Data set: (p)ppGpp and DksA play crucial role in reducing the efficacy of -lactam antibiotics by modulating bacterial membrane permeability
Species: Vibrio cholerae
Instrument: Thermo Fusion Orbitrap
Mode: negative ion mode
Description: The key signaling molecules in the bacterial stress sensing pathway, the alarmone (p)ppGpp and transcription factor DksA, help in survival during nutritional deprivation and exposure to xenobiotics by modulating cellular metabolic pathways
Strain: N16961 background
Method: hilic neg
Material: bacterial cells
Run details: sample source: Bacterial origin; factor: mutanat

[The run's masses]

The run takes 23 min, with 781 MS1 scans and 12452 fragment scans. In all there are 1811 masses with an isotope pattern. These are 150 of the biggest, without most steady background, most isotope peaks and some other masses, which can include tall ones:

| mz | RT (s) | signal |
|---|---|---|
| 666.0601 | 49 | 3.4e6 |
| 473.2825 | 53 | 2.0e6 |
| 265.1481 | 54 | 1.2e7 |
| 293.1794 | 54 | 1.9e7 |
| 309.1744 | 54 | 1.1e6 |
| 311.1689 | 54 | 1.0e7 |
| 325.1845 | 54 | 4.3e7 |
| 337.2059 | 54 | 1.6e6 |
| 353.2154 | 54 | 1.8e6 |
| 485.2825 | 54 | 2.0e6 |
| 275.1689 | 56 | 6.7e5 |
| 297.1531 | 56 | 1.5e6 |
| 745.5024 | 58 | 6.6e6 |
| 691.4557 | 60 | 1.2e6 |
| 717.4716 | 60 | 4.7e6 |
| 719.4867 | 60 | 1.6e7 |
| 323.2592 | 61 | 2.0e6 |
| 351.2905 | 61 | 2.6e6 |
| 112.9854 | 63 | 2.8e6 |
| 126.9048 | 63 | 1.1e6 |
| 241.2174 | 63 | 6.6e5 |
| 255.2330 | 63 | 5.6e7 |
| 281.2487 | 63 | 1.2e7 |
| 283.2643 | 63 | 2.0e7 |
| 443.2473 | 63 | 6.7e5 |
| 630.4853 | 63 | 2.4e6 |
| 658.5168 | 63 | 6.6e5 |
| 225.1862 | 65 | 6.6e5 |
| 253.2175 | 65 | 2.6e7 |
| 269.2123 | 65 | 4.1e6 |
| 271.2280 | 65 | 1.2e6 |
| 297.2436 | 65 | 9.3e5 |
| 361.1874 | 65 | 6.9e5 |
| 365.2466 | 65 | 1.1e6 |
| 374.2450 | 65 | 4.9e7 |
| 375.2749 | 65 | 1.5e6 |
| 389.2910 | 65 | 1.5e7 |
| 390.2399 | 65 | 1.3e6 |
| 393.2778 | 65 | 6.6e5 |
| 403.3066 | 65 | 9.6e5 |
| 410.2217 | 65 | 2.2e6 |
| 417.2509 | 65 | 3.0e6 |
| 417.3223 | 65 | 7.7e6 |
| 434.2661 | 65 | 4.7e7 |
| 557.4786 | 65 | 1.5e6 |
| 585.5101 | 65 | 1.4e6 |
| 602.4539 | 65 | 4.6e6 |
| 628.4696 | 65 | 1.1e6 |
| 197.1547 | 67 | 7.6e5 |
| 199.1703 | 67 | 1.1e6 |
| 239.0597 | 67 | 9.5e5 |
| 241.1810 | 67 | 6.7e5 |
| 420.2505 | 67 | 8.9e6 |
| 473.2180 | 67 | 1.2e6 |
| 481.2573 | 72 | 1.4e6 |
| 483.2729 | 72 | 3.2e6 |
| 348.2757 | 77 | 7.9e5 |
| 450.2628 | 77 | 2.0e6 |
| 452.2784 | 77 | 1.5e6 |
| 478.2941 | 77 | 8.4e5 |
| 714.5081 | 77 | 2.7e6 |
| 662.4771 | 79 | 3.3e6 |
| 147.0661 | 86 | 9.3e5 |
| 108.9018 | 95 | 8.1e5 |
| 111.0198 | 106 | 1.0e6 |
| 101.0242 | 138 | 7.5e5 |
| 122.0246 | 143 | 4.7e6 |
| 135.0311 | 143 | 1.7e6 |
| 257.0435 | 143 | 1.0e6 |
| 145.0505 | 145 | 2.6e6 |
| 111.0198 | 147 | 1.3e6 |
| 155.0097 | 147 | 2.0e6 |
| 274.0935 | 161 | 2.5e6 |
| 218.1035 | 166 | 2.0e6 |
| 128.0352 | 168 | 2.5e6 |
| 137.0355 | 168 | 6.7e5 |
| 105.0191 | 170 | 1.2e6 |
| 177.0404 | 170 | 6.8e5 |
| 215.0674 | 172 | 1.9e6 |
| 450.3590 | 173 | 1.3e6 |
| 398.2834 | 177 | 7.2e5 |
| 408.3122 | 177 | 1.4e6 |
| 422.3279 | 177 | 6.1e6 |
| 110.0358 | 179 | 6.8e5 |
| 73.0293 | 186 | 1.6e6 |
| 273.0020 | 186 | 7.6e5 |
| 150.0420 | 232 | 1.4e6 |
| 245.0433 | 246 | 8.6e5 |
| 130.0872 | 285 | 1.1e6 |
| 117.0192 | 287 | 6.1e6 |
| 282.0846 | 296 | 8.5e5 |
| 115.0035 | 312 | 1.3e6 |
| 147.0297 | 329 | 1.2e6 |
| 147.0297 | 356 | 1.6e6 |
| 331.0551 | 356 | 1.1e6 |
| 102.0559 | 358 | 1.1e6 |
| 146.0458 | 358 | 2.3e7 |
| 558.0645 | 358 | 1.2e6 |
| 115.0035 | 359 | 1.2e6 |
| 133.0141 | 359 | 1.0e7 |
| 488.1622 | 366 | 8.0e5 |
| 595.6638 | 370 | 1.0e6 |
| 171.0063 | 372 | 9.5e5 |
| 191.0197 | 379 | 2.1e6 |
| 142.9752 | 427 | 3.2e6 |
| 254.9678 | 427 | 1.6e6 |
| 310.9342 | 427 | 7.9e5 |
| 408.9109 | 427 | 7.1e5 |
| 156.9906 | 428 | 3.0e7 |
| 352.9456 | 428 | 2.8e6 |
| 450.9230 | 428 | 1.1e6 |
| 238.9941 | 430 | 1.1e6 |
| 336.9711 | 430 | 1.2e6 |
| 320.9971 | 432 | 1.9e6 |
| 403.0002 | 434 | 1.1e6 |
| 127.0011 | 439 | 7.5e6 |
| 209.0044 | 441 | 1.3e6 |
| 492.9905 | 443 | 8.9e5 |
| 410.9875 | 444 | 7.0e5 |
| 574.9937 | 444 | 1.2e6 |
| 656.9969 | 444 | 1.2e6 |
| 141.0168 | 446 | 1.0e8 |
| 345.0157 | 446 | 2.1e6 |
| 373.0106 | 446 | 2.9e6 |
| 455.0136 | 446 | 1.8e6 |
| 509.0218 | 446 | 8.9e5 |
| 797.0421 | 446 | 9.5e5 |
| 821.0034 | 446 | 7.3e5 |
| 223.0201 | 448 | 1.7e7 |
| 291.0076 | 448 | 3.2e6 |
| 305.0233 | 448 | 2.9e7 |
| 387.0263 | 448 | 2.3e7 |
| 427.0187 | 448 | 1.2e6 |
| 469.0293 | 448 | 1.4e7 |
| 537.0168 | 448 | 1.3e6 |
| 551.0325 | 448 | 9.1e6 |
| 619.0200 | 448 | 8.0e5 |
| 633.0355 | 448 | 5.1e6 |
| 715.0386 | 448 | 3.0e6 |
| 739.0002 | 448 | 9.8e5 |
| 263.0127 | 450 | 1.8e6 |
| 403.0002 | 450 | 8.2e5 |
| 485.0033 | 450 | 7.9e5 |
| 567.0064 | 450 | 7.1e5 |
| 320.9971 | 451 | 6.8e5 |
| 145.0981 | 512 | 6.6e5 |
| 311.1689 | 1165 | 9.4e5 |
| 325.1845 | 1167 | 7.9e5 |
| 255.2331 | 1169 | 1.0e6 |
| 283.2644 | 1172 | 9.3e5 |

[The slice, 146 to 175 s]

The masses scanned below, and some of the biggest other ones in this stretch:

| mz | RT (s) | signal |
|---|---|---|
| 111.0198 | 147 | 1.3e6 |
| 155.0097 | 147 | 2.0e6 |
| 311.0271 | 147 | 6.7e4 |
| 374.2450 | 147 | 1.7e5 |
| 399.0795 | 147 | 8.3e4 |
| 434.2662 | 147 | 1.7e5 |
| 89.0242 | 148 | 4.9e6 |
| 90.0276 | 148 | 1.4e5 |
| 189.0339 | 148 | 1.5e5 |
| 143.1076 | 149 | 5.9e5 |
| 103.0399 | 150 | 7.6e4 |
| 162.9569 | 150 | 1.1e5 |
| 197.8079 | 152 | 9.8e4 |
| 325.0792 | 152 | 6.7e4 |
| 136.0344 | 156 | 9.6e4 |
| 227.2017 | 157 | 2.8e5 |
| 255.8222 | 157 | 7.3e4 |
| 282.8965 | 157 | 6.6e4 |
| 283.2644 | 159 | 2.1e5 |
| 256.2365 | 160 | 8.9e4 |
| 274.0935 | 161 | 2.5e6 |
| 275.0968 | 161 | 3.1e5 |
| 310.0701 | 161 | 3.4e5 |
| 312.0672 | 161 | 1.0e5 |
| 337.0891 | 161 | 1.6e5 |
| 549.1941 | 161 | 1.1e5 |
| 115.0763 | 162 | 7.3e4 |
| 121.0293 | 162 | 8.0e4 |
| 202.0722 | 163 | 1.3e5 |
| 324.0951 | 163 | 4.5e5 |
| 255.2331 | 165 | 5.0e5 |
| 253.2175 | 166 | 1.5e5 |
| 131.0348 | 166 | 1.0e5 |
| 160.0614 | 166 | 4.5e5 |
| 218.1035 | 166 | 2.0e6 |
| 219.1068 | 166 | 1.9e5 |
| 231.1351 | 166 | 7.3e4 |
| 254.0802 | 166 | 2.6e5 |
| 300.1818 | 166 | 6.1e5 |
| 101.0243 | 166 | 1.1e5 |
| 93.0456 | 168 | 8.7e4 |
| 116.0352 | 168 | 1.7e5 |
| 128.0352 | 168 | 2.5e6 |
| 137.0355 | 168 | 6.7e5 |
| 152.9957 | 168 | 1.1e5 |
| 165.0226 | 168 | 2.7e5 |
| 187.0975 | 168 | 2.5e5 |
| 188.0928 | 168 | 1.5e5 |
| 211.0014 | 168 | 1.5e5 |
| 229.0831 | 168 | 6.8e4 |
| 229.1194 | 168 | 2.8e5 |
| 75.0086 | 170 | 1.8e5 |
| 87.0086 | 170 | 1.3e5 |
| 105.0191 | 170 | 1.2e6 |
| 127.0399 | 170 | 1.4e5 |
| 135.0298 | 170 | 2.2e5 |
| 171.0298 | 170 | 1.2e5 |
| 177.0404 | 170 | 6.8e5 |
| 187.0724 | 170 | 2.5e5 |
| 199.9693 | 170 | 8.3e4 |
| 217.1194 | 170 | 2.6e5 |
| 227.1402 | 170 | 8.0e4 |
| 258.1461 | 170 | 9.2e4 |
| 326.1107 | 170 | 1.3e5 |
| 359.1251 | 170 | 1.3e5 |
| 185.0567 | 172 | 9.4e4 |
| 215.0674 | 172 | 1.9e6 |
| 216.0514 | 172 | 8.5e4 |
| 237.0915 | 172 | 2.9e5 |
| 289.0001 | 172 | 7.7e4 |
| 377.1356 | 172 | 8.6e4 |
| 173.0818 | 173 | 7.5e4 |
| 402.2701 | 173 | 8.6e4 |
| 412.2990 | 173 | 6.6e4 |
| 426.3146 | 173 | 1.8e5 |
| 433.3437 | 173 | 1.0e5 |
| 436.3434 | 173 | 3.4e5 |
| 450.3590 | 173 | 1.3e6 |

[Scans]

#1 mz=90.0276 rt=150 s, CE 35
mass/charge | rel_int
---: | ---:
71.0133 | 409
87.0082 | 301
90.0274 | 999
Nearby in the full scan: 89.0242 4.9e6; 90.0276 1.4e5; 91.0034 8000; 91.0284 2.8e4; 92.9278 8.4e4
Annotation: [M-H]- of C3H6O3; best candidate, uncertain: Lactic acid, CC(O)C(=O)O. The selected precursor is its M+1 isotope peak.

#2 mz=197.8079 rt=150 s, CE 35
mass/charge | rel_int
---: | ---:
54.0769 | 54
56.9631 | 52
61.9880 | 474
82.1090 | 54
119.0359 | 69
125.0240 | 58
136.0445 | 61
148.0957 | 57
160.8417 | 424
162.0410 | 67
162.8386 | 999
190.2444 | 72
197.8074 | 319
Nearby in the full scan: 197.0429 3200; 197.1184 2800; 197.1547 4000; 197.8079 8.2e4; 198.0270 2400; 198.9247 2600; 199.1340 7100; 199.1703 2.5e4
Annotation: Reads as inorganic or metal-containing ion. A better scan would help confirm this.

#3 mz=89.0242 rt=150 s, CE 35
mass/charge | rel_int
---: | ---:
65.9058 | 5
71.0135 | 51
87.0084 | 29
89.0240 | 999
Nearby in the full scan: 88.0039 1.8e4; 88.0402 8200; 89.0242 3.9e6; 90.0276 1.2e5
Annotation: Tentative composition C3H5O3-.
Annotated peaks:
- 71.0135: C3H3O2- (H2O lost)
- 89.0240: precursor
Structure candidates for C3H6O3 [M-H]-, most likely first:
- 13% Lactic acid, CC(O)C(=O)O
- 4% Dihydroxyacetone, O=C(CO)CO
- 4% 1,1-dihydroxypropan-2-one, CC(=O)C(O)O
- 79% none of these

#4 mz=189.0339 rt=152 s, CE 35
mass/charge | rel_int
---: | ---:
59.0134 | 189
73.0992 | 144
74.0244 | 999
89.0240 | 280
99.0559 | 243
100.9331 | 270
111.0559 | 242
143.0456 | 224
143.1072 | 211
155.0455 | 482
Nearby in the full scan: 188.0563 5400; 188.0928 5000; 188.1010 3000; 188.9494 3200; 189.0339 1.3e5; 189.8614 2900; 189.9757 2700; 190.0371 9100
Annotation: Ion formula C6H9N2O3S-; adduct and structure open.
Annotated peaks:
- 59.0134: C2H3O2-
- 74.0244: C2H4NO2-
- 89.0240: C3H5O3-
- 99.0559: C4H7N2O- (C2H2O2S lost)
- 111.0559: C5H7N2O- (CH2O2S lost)
- 143.0456: C5H7N2O3- (CH2S lost)
- 155.0455: C6H7N2O3- (H2S lost)

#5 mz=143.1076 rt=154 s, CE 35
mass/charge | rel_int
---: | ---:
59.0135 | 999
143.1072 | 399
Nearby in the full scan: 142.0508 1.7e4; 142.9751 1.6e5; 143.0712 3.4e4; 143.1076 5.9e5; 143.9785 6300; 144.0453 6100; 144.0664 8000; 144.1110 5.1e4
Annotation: Ion C8H15O2-, likely [M-H]- of C8H16O2; structure open.
Annotated peaks:
- 59.0135: C2H3O2- (C6H12 lost)
- 143.1072: precursor
Structure candidates for C8H16O2 [M-H]-, most likely first:
- 15% Hexyl acetate, CCCCCCOC(C)=O
- 12% octanoate, CCCCCCCC(=O)O
- 4% 3,3-dimethylhexanoic acid, CCCC(C)(C)CC(=O)O
- 4% 3,5-dimethylhexanoic acid, CC(C)CC(C)CC(=O)O
- 65% none of these

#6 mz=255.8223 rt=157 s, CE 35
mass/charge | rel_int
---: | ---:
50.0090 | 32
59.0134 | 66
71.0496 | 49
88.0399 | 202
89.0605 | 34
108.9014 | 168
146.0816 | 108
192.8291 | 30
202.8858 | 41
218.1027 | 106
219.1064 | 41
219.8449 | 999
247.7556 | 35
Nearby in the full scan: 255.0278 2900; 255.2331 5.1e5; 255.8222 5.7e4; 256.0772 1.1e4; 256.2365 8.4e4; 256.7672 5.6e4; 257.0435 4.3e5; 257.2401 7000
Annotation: Reads as inorganic or metal-containing ion. A better scan would help confirm this. The spectrum may be mixed.

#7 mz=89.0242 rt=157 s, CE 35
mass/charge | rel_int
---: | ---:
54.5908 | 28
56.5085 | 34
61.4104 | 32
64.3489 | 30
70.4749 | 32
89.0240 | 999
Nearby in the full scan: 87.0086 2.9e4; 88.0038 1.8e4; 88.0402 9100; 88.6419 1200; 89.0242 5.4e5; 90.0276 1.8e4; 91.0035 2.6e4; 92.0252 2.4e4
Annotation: Tentative composition C3H5O3-. A better scan would help confirm this.

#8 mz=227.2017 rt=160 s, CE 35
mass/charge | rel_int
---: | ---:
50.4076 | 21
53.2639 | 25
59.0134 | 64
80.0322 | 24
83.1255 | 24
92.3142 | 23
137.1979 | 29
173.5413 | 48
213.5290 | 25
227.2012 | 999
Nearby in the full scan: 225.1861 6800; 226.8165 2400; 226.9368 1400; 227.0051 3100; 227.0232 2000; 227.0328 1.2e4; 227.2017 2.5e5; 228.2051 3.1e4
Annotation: Ion formula C14H27O2-; adduct and structure open. A better scan would help confirm this.

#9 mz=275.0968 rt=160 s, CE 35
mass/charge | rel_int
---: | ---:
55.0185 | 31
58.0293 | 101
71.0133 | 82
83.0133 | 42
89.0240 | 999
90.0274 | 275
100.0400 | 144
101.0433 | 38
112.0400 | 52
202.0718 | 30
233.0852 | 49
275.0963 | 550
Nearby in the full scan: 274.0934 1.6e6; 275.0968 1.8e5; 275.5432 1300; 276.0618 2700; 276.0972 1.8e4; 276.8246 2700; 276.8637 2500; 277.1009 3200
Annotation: Ion C11H16NO7-, likely [M-H]- of C11H17NO7; structure open. The selected precursor is its M+1 isotope peak.

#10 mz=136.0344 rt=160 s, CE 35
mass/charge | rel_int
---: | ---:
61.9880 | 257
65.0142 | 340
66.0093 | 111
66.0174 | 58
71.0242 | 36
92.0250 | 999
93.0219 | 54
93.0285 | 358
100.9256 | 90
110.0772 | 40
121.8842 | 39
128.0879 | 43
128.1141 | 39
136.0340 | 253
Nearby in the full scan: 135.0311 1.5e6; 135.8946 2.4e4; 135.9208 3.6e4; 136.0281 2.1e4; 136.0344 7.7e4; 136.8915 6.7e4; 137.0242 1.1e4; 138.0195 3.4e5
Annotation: Ion formula C5H3N4O-; adduct and structure open. The selected precursor is its M+1 isotope peak. The spectrum may be mixed.

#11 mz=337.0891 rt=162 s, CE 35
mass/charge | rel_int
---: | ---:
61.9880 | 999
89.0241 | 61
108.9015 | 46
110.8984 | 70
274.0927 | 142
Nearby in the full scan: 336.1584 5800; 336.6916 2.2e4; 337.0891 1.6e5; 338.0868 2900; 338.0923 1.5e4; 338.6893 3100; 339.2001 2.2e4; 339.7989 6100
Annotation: Tentative composition C11H17N2O10-.
Annotated peaks:
- 89.0241: C3H5O3-

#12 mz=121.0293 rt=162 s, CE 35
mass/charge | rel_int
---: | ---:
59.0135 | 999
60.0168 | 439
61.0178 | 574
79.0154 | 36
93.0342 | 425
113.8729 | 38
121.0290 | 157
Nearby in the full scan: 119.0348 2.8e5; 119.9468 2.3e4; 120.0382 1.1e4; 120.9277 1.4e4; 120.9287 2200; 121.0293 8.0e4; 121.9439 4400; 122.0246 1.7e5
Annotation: Ion C7H5O2-, likely [M-H]- of C7H6O2; structure open.

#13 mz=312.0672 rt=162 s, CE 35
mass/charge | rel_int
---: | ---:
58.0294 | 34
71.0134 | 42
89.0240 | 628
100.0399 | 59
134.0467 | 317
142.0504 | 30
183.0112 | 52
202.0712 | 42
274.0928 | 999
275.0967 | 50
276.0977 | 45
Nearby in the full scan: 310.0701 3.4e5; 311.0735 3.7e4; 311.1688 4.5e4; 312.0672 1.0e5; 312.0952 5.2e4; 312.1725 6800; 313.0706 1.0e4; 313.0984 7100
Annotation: Ion C11H17ClNO7-, likely [M+Cl]- of C11H17NO7; structure open. The selected precursor is its M+2 isotope peak.

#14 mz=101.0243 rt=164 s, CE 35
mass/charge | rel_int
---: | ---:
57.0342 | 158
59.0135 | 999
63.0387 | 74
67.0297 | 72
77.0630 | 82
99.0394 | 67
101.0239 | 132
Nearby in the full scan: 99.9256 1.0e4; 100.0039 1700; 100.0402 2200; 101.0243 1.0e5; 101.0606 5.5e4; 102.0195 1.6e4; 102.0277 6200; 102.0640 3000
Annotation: Tentative composition C4H5O3-.
Annotated peaks:
- 57.0342: C3H5O- (CO2 lost)
- 59.0135: C2H3O2- (C2H2O lost)
- 101.0239: precursor

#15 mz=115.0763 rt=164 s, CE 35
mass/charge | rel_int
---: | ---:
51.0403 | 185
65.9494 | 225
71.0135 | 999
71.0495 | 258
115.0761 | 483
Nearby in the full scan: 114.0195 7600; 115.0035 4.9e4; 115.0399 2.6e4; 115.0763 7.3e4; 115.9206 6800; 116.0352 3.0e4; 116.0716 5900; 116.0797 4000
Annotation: Tentative composition C6H11O2-. The spectrum may be mixed.
Annotated peaks:
- 71.0135: C3H3O2- (C3H8 lost)
- 71.0495: C4H7O- (C2H4O lost)
- 115.0761: precursor

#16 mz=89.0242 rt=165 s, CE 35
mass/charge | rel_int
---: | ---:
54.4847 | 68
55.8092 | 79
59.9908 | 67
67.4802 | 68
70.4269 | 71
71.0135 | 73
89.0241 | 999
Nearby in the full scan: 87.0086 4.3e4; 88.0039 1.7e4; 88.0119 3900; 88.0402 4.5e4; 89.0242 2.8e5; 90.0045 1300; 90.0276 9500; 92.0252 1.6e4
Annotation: Ion formula C3H5O3-; adduct and structure open. A better scan would help confirm this.

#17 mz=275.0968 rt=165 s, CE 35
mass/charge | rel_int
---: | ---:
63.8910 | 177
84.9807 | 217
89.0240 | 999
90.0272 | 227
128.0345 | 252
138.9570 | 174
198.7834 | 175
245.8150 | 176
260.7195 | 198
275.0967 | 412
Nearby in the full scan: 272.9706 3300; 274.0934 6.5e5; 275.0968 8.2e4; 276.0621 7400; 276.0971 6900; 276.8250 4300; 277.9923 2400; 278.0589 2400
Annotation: Ion formula C11H16NO7-; adduct and structure open. The selected precursor is its M+1 isotope peak.

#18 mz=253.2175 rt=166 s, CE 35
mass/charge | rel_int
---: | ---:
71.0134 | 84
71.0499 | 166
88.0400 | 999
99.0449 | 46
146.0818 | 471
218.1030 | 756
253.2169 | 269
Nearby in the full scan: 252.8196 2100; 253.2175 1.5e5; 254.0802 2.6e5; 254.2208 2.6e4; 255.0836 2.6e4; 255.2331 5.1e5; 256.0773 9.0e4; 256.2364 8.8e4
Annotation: Ion formula C16H29O2-; adduct and structure open. Some main peaks are unassigned, so the spectrum may be mixed.

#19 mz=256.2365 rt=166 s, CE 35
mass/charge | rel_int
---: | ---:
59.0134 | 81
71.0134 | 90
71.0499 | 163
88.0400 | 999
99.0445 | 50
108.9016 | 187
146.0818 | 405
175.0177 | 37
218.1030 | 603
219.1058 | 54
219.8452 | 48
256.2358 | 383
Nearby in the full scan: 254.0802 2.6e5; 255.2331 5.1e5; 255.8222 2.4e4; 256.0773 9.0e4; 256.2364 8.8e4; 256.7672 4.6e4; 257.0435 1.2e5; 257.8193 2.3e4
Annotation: Ion formula C16H31O2-; adduct and structure open. The selected precursor is its M+1 isotope peak. The spectrum may be mixed.

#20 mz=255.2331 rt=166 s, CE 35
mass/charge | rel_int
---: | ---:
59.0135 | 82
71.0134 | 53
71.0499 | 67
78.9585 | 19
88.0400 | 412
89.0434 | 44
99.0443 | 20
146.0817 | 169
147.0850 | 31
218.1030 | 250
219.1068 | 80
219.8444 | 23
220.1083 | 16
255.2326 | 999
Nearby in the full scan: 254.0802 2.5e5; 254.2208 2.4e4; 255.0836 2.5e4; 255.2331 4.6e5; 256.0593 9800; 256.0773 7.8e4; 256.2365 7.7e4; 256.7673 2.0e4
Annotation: Ion C16H31O2-, likely [M-H]- of C16H32O2; structure open.

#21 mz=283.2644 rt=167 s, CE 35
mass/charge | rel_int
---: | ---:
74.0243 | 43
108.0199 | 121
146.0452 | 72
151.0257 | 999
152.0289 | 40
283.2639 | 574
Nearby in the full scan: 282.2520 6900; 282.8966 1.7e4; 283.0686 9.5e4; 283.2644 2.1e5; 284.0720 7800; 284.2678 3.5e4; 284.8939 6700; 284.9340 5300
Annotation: Tentative composition C18H35O2-. Some main peaks are unassigned, so the spectrum may be mixed.

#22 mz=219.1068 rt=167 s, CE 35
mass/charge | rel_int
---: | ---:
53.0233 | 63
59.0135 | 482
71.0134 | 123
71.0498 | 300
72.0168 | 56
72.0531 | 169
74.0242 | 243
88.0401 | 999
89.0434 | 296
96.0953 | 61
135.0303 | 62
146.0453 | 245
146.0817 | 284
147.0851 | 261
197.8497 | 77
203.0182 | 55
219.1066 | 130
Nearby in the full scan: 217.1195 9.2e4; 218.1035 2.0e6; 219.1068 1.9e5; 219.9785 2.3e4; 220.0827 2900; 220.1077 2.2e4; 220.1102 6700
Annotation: [M-H]- of C9H17NO5; best candidate, uncertain: pantothenic acid, CC(C)(CO)C(O)C(=O)NCCC(=O)O. The selected precursor is its M+1 isotope peak.

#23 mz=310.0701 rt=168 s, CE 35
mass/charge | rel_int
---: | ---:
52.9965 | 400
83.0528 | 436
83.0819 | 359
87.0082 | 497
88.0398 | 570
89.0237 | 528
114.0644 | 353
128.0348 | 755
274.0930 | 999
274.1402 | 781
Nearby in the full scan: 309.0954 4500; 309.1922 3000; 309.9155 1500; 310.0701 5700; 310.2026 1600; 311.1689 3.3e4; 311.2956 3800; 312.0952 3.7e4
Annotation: [M+Cl]- of C11H17NO7; best candidate, uncertain: CC(O)=NC1C2OCC(O2)C(O)C1OC(C)C(=O)O. Another ion of the same compound would help confirm this.
Annotated peaks:
- 87.0082: C3H3O3-
- 88.0398: C3H6NO2-
- 89.0237: C3H5O3-
- 128.0348: C5H6NO3-
- 274.0930: C11H16NO7- (HCl lost)

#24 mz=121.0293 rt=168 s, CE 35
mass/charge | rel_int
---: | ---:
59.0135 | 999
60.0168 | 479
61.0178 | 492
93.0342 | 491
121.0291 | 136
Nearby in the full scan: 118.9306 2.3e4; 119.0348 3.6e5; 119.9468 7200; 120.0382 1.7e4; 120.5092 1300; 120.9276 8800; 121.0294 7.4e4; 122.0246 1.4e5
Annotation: Ion C7H5O2-, likely [M-H]- of C7H6O2; structure open.

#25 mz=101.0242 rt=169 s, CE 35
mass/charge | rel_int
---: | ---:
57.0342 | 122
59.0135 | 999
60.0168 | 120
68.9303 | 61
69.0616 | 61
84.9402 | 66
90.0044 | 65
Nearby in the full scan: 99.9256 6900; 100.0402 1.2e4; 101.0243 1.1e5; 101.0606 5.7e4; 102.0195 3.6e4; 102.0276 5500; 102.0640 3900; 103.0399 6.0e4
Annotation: Ion formula C4H5O3-; adduct and structure open. A better scan would help confirm this.
Annotated peaks:
- 57.0342: C3H5O- (CO2 lost)
- 59.0135: C2H3O2- (C2H2O lost)

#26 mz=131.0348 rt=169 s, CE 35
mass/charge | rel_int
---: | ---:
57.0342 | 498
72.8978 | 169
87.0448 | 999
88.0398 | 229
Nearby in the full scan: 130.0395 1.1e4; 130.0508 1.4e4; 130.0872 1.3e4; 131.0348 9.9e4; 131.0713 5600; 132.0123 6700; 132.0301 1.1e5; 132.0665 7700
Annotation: Ion formula C5H7O4-; adduct and structure open.
Annotated peaks:
- 57.0342: C3H5O- (C2H2O3 lost)
- 87.0448: C4H7O2- (CO2 lost)

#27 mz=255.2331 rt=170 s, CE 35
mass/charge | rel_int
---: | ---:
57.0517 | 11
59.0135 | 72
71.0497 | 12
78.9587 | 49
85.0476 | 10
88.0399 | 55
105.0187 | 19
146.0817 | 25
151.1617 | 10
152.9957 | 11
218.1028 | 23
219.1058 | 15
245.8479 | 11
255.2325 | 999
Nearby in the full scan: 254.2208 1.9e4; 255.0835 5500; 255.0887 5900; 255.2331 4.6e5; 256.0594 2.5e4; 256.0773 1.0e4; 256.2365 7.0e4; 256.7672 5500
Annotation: Ion C16H31O2-, likely [M-H]- of C16H32O2; structure open.

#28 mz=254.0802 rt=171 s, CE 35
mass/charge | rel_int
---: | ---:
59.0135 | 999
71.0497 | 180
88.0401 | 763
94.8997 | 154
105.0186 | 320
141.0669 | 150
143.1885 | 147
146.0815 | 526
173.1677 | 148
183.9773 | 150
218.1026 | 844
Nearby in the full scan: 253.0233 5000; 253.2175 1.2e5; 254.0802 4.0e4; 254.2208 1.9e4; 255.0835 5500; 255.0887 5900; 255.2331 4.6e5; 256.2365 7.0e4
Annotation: [M+Cl]- of C9H17NO5; best candidate, uncertain: pantothenic acid, CC(C)(CO)C(O)C(=O)NCCC(=O)O.
Annotated peaks:
- 59.0135: C2H3O2-
- 71.0497: C4H7O-
- 88.0401: C3H6NO2-
- 105.0186: C3H5O4-
- 146.0815: C6H12NO3-
- 218.1026: C9H16NO5- (HCl lost)
Structure candidates for C9H17NO5 [M+Cl]-, most likely first:
- 58% pantothenic acid, CC(C)(CO)C(O)C(=O)NCCC(=O)O
- 3% CC(=O)OCC(C)(C)C(O)C(=O)NCO (in silico)
- 39% none of these

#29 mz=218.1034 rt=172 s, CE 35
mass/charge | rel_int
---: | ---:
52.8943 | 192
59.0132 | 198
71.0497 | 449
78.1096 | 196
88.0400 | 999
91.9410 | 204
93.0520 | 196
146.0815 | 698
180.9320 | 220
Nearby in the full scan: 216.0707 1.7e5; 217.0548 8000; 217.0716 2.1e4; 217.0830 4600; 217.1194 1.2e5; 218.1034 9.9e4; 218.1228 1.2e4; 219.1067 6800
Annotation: Comes out with scan 28, and together they fit one molecule, C9H17NO5, as [M+Cl]- there and [M-H]- here. [M-H]- of C9H17NO5, probably pantothenic acid, CC(C)(CO)C(O)C(=O)NCCC(=O)O.
Annotated peaks:
- 59.0132: C2H3O2- acetate or sugar cross-ring ion
- 71.0497: C4H7O-
- 88.0400: C3H6NO2-
- 146.0815: C6H12NO3- (C3H4O2 lost)
Structure candidates for C9H17NO5 [M-H]-, most likely first:
- 72% pantothenic acid, CC(C)(CO)C(O)C(=O)NCCC(=O)O
- 6% CC(C)(CO)C(O)C(=O)OCCC(N)=O
- 22% none of these

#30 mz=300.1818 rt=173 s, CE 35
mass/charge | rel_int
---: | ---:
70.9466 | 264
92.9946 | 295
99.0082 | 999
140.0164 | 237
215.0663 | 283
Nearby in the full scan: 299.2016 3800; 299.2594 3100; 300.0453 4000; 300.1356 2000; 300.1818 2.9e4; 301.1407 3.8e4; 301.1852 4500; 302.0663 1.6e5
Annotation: Ion formula C15H26NO5-; adduct and structure open. Some main peaks are unassigned, so the spectrum may be mixed.

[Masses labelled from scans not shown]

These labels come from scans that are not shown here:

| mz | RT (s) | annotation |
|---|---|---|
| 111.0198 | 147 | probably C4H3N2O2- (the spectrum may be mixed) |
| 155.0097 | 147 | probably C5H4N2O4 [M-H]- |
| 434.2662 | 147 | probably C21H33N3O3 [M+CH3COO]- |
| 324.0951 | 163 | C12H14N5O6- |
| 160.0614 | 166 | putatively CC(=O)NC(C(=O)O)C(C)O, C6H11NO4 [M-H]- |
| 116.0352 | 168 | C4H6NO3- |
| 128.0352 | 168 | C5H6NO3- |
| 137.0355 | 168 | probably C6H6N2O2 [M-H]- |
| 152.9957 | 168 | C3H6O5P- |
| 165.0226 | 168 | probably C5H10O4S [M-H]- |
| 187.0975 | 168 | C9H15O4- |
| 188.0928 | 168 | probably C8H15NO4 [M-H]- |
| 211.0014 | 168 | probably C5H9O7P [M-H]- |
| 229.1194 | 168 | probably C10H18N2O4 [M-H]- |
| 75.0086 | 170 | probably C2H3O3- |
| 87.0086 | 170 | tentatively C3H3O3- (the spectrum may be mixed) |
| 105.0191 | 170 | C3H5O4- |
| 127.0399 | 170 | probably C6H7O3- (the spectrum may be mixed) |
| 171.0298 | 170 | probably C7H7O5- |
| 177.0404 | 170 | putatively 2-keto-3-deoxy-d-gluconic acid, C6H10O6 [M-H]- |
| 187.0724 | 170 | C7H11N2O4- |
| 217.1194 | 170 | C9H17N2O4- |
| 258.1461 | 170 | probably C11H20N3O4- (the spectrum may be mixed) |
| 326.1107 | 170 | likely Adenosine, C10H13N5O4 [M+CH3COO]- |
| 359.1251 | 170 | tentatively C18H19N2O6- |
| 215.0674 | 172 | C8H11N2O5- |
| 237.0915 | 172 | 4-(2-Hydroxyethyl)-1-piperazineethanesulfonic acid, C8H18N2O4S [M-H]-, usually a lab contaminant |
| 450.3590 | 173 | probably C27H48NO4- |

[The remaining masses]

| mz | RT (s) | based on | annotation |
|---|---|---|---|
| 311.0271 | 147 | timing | probably [2M-H]- of the molecule that gives 155.0097 (C5H4N2O4) |
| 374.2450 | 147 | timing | probably [M-H]- of the molecule that gives 434.2662 (C21H33N3O3) |
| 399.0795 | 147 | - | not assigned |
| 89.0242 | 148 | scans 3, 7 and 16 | tentatively C3H5O3- |
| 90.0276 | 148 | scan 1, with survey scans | probably an isotope peak of 89.0242 |
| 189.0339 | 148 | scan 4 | C6H9N2O3S- |
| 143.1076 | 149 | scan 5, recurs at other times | probably C8H16O2 [M-H]- (perhaps background, or a peak's tail) |
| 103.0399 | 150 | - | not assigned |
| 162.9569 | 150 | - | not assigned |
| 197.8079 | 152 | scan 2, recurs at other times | probably an inorganic or metal-containing ion (perhaps background, or a peak's tail) |
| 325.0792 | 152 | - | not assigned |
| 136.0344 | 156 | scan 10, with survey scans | probably an isotope peak of 135.0311 |
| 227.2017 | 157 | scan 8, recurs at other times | probably C14H27O2- (perhaps background, or a peak's tail) |
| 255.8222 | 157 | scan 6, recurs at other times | probably an inorganic or metal-containing ion (perhaps background, or a peak's tail) |
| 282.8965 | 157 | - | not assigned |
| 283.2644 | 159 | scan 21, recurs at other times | tentatively C18H35O2- (the spectrum may be mixed) (perhaps background, or a peak's tail) |
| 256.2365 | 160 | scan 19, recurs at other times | perhaps an isotope peak of C16H31O2- (perhaps background, or a peak's tail) |
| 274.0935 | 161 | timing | probably [M-H]- of the molecule that gives 310.0701 (tentatively CC(O)=NC1C2OCC(O2)C(O)C1OC(C)C(=O)O) |
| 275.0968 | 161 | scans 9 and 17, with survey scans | probably an isotope peak of 274.0935 |
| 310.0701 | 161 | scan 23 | tentatively CC(O)=NC1C2OCC(O2)C(O)C1OC(C)C(=O)O, C11H17NO7 [M+Cl]- |
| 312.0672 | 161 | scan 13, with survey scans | probably an isotope peak of 310.0701 |
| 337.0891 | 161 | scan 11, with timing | probably [M+NO3]- of the molecule that gives 310.0701 (tentatively CC(O)=NC1C2OCC(O2)C(O)C1OC(C)C(=O)O) |
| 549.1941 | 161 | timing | probably [2M-H]- of the molecule that gives 310.0701 (tentatively CC(O)=NC1C2OCC(O2)C(O)C1OC(C)C(=O)O) |
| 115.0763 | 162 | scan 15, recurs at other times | tentatively C6H11O2- (the spectrum may be mixed) (perhaps background, or a peak's tail) |
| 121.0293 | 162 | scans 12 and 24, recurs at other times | probably C7H6O2 [M-H]- (perhaps background, or a peak's tail) |
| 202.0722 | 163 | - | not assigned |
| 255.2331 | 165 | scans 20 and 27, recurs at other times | probably C16H32O2 [M-H]- (perhaps background, or a peak's tail) |
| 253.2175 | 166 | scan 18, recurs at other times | probably C16H29O2- (the spectrum may be mixed) (perhaps background, or a peak's tail) |
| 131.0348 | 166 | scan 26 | C5H7O4- |
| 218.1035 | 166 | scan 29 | likely pantothenic acid, C9H17NO5 [M-H]- |
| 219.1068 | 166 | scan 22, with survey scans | probably an isotope peak of 218.1035 |
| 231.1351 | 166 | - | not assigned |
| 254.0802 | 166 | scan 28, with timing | probably [M+Cl]- of the molecule that gives 218.1035 (likely pantothenic acid) |
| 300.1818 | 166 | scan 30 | probably C15H26NO5- (the spectrum may be mixed) |
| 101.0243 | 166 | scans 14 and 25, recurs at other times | tentatively C4H5O3- (perhaps background, or a peak's tail) |
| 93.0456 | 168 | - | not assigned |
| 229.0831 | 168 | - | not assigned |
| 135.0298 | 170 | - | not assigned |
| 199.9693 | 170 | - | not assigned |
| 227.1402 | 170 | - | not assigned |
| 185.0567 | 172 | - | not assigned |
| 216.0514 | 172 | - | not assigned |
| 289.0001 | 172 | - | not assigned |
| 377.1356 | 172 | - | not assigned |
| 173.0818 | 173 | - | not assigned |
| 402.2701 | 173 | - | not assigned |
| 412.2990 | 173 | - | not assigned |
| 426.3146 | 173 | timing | probably [M+Cl]- of the molecule that gives 450.3590 (C25H45NO2) |
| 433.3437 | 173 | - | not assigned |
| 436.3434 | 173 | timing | probably [M+HCOO]- of the molecule that gives 450.3590 (C25H45NO2) |

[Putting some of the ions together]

- At 147 s, 2 masses probably come from one molecule, C5H4N2O4: 155.0097 [M-H]- and 311.0271 [2M-H]-.
- At 147 s, 2 masses probably come from one molecule, C21H33N3O3: 434.2662 [M+CH3COO]- and 374.2450 [M-H]-.
- At 161 s, 4 masses probably come from one molecule, tentatively CC(O)=NC1C2OCC(O2)C(O)C1OC(C)C(=O)O (C11H17NO7): 310.0701 [M+Cl]-, 274.0935 [M-H]-, 337.0891 [M+NO3]- and 549.1941 [2M-H]-.
- At 166 s, 2 masses probably come from one molecule, likely pantothenic acid (C9H17NO5): 218.1035 [M-H]- and 254.0802 [M+Cl]-.
- At 173 s, 3 masses probably come from one molecule, C25H45NO2: 450.3590 [M+CH3COO]-, 436.3434 [M+HCOO]- and 426.3146 [M+Cl]-.